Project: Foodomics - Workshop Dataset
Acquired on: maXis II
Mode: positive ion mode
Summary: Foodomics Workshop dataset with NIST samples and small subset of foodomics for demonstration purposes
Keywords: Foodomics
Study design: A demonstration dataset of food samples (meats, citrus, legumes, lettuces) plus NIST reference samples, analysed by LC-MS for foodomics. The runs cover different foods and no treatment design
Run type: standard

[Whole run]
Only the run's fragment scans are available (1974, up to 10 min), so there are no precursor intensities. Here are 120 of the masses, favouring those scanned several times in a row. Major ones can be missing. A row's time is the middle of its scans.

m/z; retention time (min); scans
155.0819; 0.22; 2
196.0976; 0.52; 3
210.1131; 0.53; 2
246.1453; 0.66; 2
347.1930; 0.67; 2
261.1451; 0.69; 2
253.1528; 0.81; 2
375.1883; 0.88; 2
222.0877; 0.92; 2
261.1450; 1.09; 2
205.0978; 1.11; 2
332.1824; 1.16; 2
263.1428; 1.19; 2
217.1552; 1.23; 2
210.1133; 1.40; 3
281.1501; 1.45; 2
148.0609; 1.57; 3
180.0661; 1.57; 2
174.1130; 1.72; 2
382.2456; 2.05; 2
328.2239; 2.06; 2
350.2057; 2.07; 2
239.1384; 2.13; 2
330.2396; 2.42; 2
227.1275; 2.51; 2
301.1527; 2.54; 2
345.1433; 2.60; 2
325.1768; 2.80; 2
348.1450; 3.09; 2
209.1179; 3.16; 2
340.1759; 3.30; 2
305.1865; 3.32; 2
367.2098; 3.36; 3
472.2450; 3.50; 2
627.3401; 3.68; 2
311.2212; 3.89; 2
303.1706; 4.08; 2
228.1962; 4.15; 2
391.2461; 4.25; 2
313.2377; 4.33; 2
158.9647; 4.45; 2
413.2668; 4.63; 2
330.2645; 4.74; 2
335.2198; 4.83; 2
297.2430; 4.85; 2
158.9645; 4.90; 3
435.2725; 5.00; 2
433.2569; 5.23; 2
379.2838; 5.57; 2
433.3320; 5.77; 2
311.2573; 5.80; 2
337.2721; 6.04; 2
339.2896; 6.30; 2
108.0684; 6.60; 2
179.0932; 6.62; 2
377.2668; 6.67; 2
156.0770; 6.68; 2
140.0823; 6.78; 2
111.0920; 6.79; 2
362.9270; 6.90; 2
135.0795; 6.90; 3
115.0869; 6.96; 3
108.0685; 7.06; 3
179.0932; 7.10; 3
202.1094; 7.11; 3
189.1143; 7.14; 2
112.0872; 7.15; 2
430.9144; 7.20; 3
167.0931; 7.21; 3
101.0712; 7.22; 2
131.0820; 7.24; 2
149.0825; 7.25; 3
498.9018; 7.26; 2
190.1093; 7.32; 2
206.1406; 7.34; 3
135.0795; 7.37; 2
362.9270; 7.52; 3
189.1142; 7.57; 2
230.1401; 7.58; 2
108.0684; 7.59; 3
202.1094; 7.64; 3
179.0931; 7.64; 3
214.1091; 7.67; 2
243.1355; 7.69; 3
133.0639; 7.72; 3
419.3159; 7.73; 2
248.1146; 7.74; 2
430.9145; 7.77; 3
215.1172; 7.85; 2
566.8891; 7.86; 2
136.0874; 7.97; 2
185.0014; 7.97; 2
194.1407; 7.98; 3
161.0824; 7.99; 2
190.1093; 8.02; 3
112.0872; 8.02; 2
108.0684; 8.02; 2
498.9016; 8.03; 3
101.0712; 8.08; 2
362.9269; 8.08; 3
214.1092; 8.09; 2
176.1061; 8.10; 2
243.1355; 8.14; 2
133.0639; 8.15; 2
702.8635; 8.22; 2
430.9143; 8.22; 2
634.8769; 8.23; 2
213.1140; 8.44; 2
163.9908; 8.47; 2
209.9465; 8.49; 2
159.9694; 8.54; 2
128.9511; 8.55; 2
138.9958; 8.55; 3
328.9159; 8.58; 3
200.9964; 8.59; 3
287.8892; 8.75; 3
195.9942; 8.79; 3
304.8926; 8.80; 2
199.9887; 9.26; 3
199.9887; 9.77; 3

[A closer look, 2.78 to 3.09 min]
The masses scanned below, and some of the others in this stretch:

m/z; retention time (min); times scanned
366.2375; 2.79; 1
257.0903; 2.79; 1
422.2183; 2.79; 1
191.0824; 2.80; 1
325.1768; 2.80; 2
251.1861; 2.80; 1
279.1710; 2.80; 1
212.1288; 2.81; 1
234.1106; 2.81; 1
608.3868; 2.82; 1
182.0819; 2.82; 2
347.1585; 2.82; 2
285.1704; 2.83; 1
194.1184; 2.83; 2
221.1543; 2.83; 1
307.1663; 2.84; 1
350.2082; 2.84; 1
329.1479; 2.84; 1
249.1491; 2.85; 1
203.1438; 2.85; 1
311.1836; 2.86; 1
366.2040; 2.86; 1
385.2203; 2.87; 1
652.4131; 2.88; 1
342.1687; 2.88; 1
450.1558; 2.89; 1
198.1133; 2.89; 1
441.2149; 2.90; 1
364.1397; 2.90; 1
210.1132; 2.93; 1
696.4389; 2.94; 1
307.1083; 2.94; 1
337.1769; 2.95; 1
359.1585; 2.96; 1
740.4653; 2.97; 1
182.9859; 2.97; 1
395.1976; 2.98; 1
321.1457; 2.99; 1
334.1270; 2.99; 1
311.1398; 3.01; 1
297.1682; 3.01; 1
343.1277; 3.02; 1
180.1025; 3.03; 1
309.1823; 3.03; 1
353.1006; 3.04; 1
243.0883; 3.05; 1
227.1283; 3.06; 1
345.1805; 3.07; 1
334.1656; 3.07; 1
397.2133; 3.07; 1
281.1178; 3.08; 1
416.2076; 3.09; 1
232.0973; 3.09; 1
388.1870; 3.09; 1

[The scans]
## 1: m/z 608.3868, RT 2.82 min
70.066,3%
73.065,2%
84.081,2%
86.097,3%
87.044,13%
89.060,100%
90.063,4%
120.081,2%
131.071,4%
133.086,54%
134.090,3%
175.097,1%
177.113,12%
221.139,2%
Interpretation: [M+NH4]+ of C26H54O14. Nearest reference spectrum HO-PEG13-OH, OCCOCCOCCOCCOCCOCCOCCOCCOCCOCCOCCOCCOCCO; the fit is partial, so an isomer is as likely.
Annotated peaks:
m/z 221.139 C10H21O5+
m/z 177.113 C8H17O4+
m/z 133.086 C6H13O3+
m/z 89.060 C4H9O2+
m/z 87.044 C4H7O2+
m/z 73.065 C4H9O+

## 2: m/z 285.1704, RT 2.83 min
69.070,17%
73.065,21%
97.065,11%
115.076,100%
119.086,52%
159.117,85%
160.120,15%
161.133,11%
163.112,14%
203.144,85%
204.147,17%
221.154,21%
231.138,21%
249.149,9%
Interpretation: Ion formula C15H25O5+; adduct and structure open.
Annotated peaks:
m/z 249.149 C15H21O3+
m/z 231.138 C15H19O2+
m/z 221.154 C14H21O2+
m/z 203.144 C14H19O+
m/z 163.112 C11H15O+
m/z 161.133 C12H17+
m/z 159.117 C12H15+
m/z 119.086 C9H11+
m/z 115.076 C6H11O2+
m/z 97.065 C6H9O+
m/z 73.065 C4H9O+
m/z 69.070 C5H9+

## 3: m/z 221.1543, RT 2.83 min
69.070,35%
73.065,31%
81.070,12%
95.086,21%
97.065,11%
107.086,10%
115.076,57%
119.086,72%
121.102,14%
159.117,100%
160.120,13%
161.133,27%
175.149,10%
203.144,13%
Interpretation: Ion formula C14H21O2+; adduct and structure open.
Annotated peaks:
m/z 203.144 C14H19O+
m/z 175.149 C13H19+
m/z 161.133 C12H17+
m/z 159.117 C12H15+
m/z 121.102 C9H13+
m/z 119.086 C9H11+
m/z 115.076 C6H11O2+
m/z 107.086 C8H11+
m/z 97.065 C6H9O+
m/z 95.086 C7H11+
m/z 81.070 C6H9+
m/z 73.065 C4H9O+
m/z 69.070 C5H9+

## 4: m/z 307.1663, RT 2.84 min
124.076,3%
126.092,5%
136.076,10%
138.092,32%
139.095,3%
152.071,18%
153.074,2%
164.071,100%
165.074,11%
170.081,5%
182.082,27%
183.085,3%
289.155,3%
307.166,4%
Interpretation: Ion formula C16H23N2O4+; adduct and structure open.
Annotated peaks:
m/z 307.166 C16H23N2O4+ precursor
m/z 182.082 C9H12NO3+
m/z 170.081 C8H12NO3+
m/z 164.071 C9H10NO2+
m/z 152.071 C8H10NO2+
m/z 138.092 C8H12NO+
m/z 136.076 C8H10NO+
m/z 126.092 C7H12NO+

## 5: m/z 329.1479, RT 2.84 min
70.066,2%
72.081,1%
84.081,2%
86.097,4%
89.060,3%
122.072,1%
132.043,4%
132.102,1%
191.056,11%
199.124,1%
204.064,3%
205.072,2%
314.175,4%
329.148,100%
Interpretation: Ion formula probably C16H22N2NaO4+.
Annotated peaks:
m/z 329.148 C16H22N2NaO4+ precursor
m/z 205.072 C9H12NNaO3+•
m/z 204.064 C9H11NNaO3+
m/z 199.124 C13H15N2+
m/z 191.056 C8H10NNaO3+•
m/z 132.102 C6H14NO2+
m/z 132.043 C6H7NNaO+
m/z 86.097 C5H12N+
m/z 84.081 C5H10N+
m/z 72.081 C4H10N+
m/z 70.066 C4H8N+

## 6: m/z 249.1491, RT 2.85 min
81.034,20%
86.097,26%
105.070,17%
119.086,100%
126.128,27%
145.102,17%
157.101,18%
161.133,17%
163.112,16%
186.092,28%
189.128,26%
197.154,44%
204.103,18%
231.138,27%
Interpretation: Formula only (level 4): ion C15H21O3+; adduct uncertain.
Annotated peaks:
m/z 231.138 C15H19O2+
m/z 189.128 C13H17O+
m/z 163.112 C11H15O+
m/z 161.133 C12H17+
m/z 157.101 C12H13+
m/z 145.102 C11H13+
m/z 119.086 C9H11+
m/z 105.070 C8H9+
m/z 81.034 C5H5O+

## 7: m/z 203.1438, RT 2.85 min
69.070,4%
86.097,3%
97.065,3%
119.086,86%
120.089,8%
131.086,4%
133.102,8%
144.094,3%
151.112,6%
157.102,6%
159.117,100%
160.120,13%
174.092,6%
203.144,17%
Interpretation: Ion formula C14H19O+; adduct and structure open.
Annotated peaks:
m/z 203.144 C14H19O+ precursor
m/z 159.117 C12H15+
m/z 157.102 C12H13+
m/z 151.112 C10H15O+
m/z 133.102 C10H13+
m/z 119.086 C9H11+

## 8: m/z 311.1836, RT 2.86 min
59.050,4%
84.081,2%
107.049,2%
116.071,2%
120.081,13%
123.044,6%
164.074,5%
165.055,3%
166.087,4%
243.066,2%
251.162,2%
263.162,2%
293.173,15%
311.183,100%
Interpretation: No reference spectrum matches. No formula scored well. Mass differences fit H2O to 293.173, C2H4O2 to 251.162. Low-mass fragments fit 120.081 C8H10N+, 116.071 C5H10NO2+, 107.049 C7H7O+, 84.081 C5H10N+, 59.050 C3H7O+.

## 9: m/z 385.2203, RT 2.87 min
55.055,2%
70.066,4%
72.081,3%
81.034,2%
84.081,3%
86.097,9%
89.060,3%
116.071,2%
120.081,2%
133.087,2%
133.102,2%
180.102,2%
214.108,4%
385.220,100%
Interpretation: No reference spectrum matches. No formula scored well. Low-mass fragments fit 133.102 C10H13+, 133.087 C6H13O3+, 120.081 C8H10N+, 116.071 C5H10NO2+, 89.060 C4H9O2+, 86.097 C5H12N+, 84.081 C5H10N+, 81.034 C5H5O+, 72.081 C4H10N+, 70.066 C4H8N+, 55.055 C4H7+.

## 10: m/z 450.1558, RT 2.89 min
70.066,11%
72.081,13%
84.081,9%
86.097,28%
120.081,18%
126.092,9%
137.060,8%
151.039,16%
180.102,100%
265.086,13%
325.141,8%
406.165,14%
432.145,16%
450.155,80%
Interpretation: Likely formula C25H23NO7 ([M+H]+, ion C25H24NO7+).
Annotated peaks:
m/z 450.155 C25H24NO7+ precursor
m/z 432.145 C25H22NO6+
m/z 406.165 C24H24NO5+
m/z 265.086 C17H13O3+
m/z 180.102 C10H14NO2+
m/z 151.039 C8H7O3+
m/z 137.060 C8H9O2+
m/z 126.092 C7H12NO+
m/z 120.081 C8H10N+
m/z 86.097 C5H12N+
m/z 84.081 C5H10N+
m/z 72.081 C4H10N+
m/z 70.066 C4H8N+

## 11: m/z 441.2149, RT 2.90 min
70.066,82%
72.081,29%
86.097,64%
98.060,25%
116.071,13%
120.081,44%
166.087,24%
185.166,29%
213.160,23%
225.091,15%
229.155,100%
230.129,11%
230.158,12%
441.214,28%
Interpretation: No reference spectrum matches. Ranked ion formulas (unconfirmed): C23H29N4O5+ 0.50. Top candidate: [M+H]+ of C23H28N4O5. Assuming C23H29N4O5+: fragments: 230.129 C13H16N3O+, 229.155 C11H21N2O3+, 225.091 C15H13O2+, 213.160 C11H21N2O2+, 185.166 C10H21N2O+, 166.087 C9H12NO2+, 120.081 C8H10N+, 116.071 C5H10NO2+, 98.060 C5H8NO+, 86.097 C5H12N+, 72.081 C4H10N+, 70.066 C4H8N+.

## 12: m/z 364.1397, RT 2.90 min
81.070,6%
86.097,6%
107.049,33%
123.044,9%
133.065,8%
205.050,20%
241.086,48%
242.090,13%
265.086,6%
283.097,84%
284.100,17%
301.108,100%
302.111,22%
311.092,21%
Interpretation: Likely formula C18H18O7 ([M+NH4]+, ion C18H22NO7+).
Annotated peaks:
m/z 311.092 C18H15O5+
m/z 301.108 C17H17O5+
m/z 283.097 C17H15O4+
m/z 265.086 C17H13O3+
m/z 241.086 C15H13O3+
m/z 205.050 C11H9O4+
m/z 133.065 C9H9O+
m/z 123.044 C7H7O2+
m/z 107.049 C7H7O+
m/z 81.070 C6H9+

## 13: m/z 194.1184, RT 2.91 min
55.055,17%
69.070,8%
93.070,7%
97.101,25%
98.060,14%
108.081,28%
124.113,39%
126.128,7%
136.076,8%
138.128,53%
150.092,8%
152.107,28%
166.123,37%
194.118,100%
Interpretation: Ion formula probably C11H16NO2+. This scan alone may not settle the call.
Annotated peaks:
m/z 194.118 C11H16NO2+ precursor
m/z 166.123 C10H16NO+
m/z 152.107 C9H14NO+
m/z 150.092 C9H12NO+
m/z 138.128 C9H16N+
m/z 136.076 C8H10NO+
m/z 124.113 C8H14N+
m/z 108.081 C7H10N+
m/z 98.060 C5H8NO+
m/z 97.101 C7H13+
m/z 93.070 C7H9+
m/z 69.070 C5H9+
m/z 55.055 C4H7+

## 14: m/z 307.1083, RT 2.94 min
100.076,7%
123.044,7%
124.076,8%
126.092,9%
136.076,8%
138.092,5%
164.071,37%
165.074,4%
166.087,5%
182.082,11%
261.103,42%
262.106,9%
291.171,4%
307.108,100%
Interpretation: Ion formula probably C18H15N2O3+.
Annotated peaks:
m/z 307.108 C18H15N2O3+ precursor
m/z 261.103 C17H13N2O+
m/z 164.071 C9H10NO2+
m/z 136.076 C8H10NO+
m/z 123.044 C7H7O2+

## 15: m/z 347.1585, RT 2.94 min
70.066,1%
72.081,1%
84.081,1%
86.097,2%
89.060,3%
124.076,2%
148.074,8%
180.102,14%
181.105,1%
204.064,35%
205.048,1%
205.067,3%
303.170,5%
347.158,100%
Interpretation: Ion formula probably C16H24N2NaO5+. This ion alone may not settle the call.
Annotated peaks:
m/z 347.158 C16H24N2NaO5+ precursor
m/z 204.064 C9H11NNaO3+
m/z 180.102 C10H14NO2+
m/z 148.074 C7H11NNaO+
m/z 124.076 C7H10NO+
m/z 89.060 C4H9O2+
m/z 86.097 C5H12N+
m/z 70.066 C4H8N+

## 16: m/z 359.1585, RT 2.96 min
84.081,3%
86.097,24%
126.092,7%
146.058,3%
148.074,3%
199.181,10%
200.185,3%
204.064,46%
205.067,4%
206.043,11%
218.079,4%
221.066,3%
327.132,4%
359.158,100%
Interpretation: Likely formula C17H24N2O5 ([M+Na]+, ion C17H24N2NaO5+).
Annotated peaks:
m/z 359.158 C17H24N2NaO5+ precursor
m/z 327.132 C16H20N2NaO4+
m/z 218.079 C10H13NNaO3+
m/z 206.043 C8H9NNaO4+
m/z 204.064 C9H11NNaO3+
m/z 148.074 C7H11NNaO+
m/z 146.058 C7H9NNaO+
m/z 126.092 C7H12NO+
m/z 86.097 C5H12N+
m/z 84.081 C5H10N+

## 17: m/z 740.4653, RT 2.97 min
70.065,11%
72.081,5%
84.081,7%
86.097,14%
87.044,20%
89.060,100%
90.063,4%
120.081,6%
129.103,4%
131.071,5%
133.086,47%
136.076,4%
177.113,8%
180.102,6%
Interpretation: [M+NH4]+ of C32H66O17; best candidate, uncertain: HO-PEG16-OH, OCCOCCOCCOCCOCCOCCOCCOCCOCCOCCOCCOCCOCCOCCOCCOCCO. Likely class: Organooxygen compounds.
Annotated peaks:
m/z 180.102 C10H14NO2+
m/z 177.113 C8H17O4+
m/z 133.086 C6H13O3+
m/z 131.071 C6H11O3+
m/z 89.060 C4H9O2+
m/z 87.044 C4H7O2+
Candidates for C32H66O17 [M+NH4]+, with the chance of each:
HO-PEG16-OH, OCCOCCOCCOCCOCCOCCOCCOCCOCCOCCOCCOCCOCCOCCOCCOCCO (66%)
something else (34%)

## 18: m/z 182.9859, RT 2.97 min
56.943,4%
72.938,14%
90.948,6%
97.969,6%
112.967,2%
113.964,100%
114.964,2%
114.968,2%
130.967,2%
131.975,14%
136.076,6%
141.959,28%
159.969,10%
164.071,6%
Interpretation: Likely inorganic or metal-containing ion.

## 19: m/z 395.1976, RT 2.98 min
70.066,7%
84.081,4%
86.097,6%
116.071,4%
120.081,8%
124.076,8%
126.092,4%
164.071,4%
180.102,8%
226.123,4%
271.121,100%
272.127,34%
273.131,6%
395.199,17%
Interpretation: Ion formula probably C23H27N2O4+. This scan alone may not settle the call.
Annotated peaks:
m/z 395.199 C23H27N2O4+ precursor
m/z 271.121 C16H17NO3+•
m/z 180.102 C10H14NO2+
m/z 126.092 C7H12NO+
m/z 124.076 C7H10NO+
m/z 120.081 C8H10N+
m/z 86.097 C5H12N+
m/z 84.081 C5H10N+
m/z 70.066 C4H8N+

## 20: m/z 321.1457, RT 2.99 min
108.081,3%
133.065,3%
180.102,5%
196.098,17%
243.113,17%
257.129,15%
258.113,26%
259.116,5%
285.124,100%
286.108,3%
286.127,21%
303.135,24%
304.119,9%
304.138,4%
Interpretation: Likely formula C16H20N2O5 ([M+H]+, ion C16H21N2O5+).
Annotated peaks:
m/z 304.119 C16H18NO5+
m/z 303.135 C16H19N2O4+
m/z 285.124 C16H17N2O3+
m/z 258.113 C15H16NO3+
m/z 257.129 C15H17N2O2+
m/z 243.113 C14H15N2O2+
m/z 196.098 C10H14NO3+
m/z 180.102 C10H14NO2+

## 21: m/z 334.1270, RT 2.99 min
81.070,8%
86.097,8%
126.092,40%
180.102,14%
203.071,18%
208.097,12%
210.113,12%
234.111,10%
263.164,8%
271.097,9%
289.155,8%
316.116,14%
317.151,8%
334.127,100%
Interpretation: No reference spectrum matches. Ranked ion formulas (unconfirmed): C15H21NNaO6+ 0.52. Top candidate: [M+Na]+ of C15H21NO6. Assuming C15H21NNaO6+: assigned ions: 316.116 C15H19NNaO5+, 234.111 C11H17NNaO3+, 210.113 C11H16NO3+, 208.097 C11H14NO3+, 203.071 C12H11O3+, 180.102 C10H14NO2+, 126.092 C7H12NO+, 86.097 C5H12N+, 81.070 C6H9+. Mass differences fit H2O to 316.116.

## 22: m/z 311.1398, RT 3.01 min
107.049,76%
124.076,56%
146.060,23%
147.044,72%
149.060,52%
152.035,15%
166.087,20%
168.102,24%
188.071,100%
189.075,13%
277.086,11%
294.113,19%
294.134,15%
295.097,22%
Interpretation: Likely formula C18H18N2O3 ([M+H]+, ion C18H19N2O3+).
Annotated peaks:
m/z 294.113 C18H16NO3+
m/z 188.071 C11H10NO2+
m/z 168.102 C9H14NO2+
m/z 166.087 C9H12NO2+
m/z 152.035 C7H6NO3+
m/z 149.060 C9H9O2+
m/z 147.044 C9H7O2+
m/z 146.060 C9H8NO+
m/z 124.076 C7H10NO+
m/z 107.049 C7H7O+
Candidates for C18H18N2O3 [M+H]+, with the chance of each:
O=C(O)C(Cc1c[nH]c2ccccc12)NCc1ccc(O)cc1 (10%)
O=C(O)C(Cc1c[nH]c2ccccc12)NCc1ccccc1O (3%)
something else (87%)

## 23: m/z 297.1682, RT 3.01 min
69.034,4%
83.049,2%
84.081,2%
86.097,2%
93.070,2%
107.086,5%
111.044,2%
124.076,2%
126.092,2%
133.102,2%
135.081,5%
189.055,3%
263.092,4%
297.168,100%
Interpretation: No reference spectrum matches. No formula scored well. Low-mass fragments fit 133.102 C10H13+, 126.092 C7H12NO+, 124.076 C7H10NO+, 111.044 C6H7O2+, 107.086 C8H11+, 93.070 C7H9+, 86.097 C5H12N+, 84.081 C5H10N+, 83.049 C5H7O+, 69.034 C4H5O+.

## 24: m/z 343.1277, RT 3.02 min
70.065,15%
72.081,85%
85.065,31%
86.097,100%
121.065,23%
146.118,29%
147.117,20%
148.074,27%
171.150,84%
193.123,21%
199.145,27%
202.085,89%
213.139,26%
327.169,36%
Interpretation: Elutes with scan 20, and together they fit one molecule, C16H20N2O5, as [M+H]+ there and [M+Na]+ here. That would make the ion C16H20N2NaO5+.
Annotated peaks:
m/z 213.139 C14H17N2+
m/z 202.085 C10H13NNaO2+
m/z 193.123 C12H17O2+
m/z 148.074 C7H11NNaO+
m/z 147.117 C11H15+
m/z 146.118 C7H16NO2+
m/z 121.065 C8H9O+
m/z 86.097 C5H12N+
m/z 85.065 C5H9O+
m/z 72.081 C4H10N+
m/z 70.065 C4H8N+

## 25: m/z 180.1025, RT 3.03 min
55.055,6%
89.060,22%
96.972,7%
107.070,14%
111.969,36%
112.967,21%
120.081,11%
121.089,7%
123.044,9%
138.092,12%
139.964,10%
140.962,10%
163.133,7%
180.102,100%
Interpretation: Likely formula C10H13NO2 ([M+H]+, ion C10H14NO2+).

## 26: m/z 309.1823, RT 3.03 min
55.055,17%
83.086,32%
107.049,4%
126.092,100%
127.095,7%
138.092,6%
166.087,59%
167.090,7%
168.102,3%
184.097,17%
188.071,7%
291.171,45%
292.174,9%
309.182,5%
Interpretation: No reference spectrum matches. Ranked ion formulas (unconfirmed): C16H25N2O4+ 0.83. Top candidate: [M+H]+ of C16H24N2O4. Assuming C16H25N2O4+: assigned product ions: 291.171 C16H23N2O3+, 184.097 C9H14NO3+, 166.087 C9H12NO2+, 138.092 C8H12NO+, 126.092 C7H12NO+, 107.049 C7H7O+, 83.086 C6H11+, 55.055 C4H7+. Mass differences fit H2O to 291.171.

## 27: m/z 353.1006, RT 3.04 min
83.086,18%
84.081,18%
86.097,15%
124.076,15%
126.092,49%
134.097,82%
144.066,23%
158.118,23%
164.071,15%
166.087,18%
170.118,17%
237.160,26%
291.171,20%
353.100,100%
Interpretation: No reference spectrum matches. No formula scored well. Low-mass fragments fit 170.118 C9H16NO2+, 158.118 C8H16NO2+, 144.066 C6H10NO3+, 134.097 C9H12N+, 126.092 C7H12NO+, 124.076 C7H10NO+, 86.097 C5H12N+, 84.081 C5H10N+, 83.086 C6H11+.

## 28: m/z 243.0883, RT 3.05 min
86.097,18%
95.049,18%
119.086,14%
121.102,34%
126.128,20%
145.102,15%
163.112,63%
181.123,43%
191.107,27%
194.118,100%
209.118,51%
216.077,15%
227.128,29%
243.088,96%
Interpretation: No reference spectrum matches. No formula scored well. Mass differences fit HCN to 216.077. Low-mass fragments fit 163.112 C11H15O+, 126.128 C8H16N+, 121.102 C9H13+, 119.086 C9H11+, 95.049 C6H7O+, 86.097 C5H12N+.

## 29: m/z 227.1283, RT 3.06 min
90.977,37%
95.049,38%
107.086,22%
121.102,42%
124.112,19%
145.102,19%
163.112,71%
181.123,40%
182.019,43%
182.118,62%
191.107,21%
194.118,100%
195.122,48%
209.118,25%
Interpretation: Likely formula C12H18O4 ([M+H]+, ion C12H19O4+). Much of the strong signal is not assigned to this ion.

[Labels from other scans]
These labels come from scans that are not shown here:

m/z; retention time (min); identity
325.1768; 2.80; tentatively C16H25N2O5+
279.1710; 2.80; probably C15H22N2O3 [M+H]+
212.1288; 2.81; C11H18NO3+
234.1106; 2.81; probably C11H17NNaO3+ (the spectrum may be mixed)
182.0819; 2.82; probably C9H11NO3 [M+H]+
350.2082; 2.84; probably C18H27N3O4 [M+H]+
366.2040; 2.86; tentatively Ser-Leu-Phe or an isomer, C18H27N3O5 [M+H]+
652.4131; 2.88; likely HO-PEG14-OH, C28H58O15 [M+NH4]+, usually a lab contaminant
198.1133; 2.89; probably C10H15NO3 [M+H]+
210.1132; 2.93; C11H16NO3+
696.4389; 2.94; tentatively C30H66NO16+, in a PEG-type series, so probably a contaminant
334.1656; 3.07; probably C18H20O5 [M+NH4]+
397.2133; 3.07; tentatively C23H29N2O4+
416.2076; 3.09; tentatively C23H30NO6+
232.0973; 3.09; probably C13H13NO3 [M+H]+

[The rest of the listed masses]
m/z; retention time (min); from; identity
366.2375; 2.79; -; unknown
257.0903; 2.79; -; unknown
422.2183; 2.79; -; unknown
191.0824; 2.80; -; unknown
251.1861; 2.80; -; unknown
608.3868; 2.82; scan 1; tentatively HO-PEG13-OH or an isomer, C26H54O14 [M+NH4]+, usually a lab contaminant
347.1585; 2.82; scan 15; tentatively C16H24N2NaO5+
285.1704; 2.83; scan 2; C15H25O5+
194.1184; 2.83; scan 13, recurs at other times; tentatively C11H16NO2+ (perhaps background, or a peak's tail)
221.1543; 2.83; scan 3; C14H21O2+
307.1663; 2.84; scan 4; C16H23N2O4+
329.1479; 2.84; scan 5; tentatively C16H22N2NaO4+
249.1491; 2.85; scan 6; C15H21O3+
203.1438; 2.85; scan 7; C14H19O+
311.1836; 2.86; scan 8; unknown
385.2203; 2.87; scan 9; unknown
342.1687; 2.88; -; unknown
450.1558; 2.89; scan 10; probably C25H23NO7 [M+H]+
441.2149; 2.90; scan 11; unknown
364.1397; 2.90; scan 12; probably C18H18O7 [M+NH4]+
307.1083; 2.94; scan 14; tentatively C18H15N2O3+
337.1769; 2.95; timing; probably [M+H]+ of the molecule that gives 359.1585 (C17H24N2O5)
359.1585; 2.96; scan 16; probably C17H24N2O5 [M+Na]+
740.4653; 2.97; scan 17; tentatively HO-PEG16-OH, C32H66O17 [M+NH4]+, usually a lab contaminant
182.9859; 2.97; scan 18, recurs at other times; probably an inorganic or metal-containing ion (perhaps background, or a peak's tail)
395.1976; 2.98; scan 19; tentatively C23H27N2O4+
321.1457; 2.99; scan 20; probably C16H20N2O5 [M+H]+
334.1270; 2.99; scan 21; unknown
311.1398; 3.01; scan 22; probably C18H18N2O3 [M+H]+
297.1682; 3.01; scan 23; unknown
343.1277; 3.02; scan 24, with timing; probably [M+Na]+ of the molecule that gives 321.1457 (C16H20N2O5)
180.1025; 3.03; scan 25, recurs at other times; probably C10H13NO2 [M+H]+ (perhaps background, or a peak's tail)
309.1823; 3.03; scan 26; unknown
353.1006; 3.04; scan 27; unknown
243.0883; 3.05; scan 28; unknown
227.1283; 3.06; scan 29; probably C12H18O4 [M+H]+ (the spectrum may be mixed)
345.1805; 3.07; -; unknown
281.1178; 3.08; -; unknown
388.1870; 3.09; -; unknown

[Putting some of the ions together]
- At 2.96 min, 2 masses probably come from one molecule, C17H24N2O5: 359.1585 [M+Na]+ and 337.1769 [M+H]+.
- At 2.99 min, 2 masses probably come from one molecule, C16H20N2O5: 321.1457 [M+H]+ and 343.1277 [M+Na]+.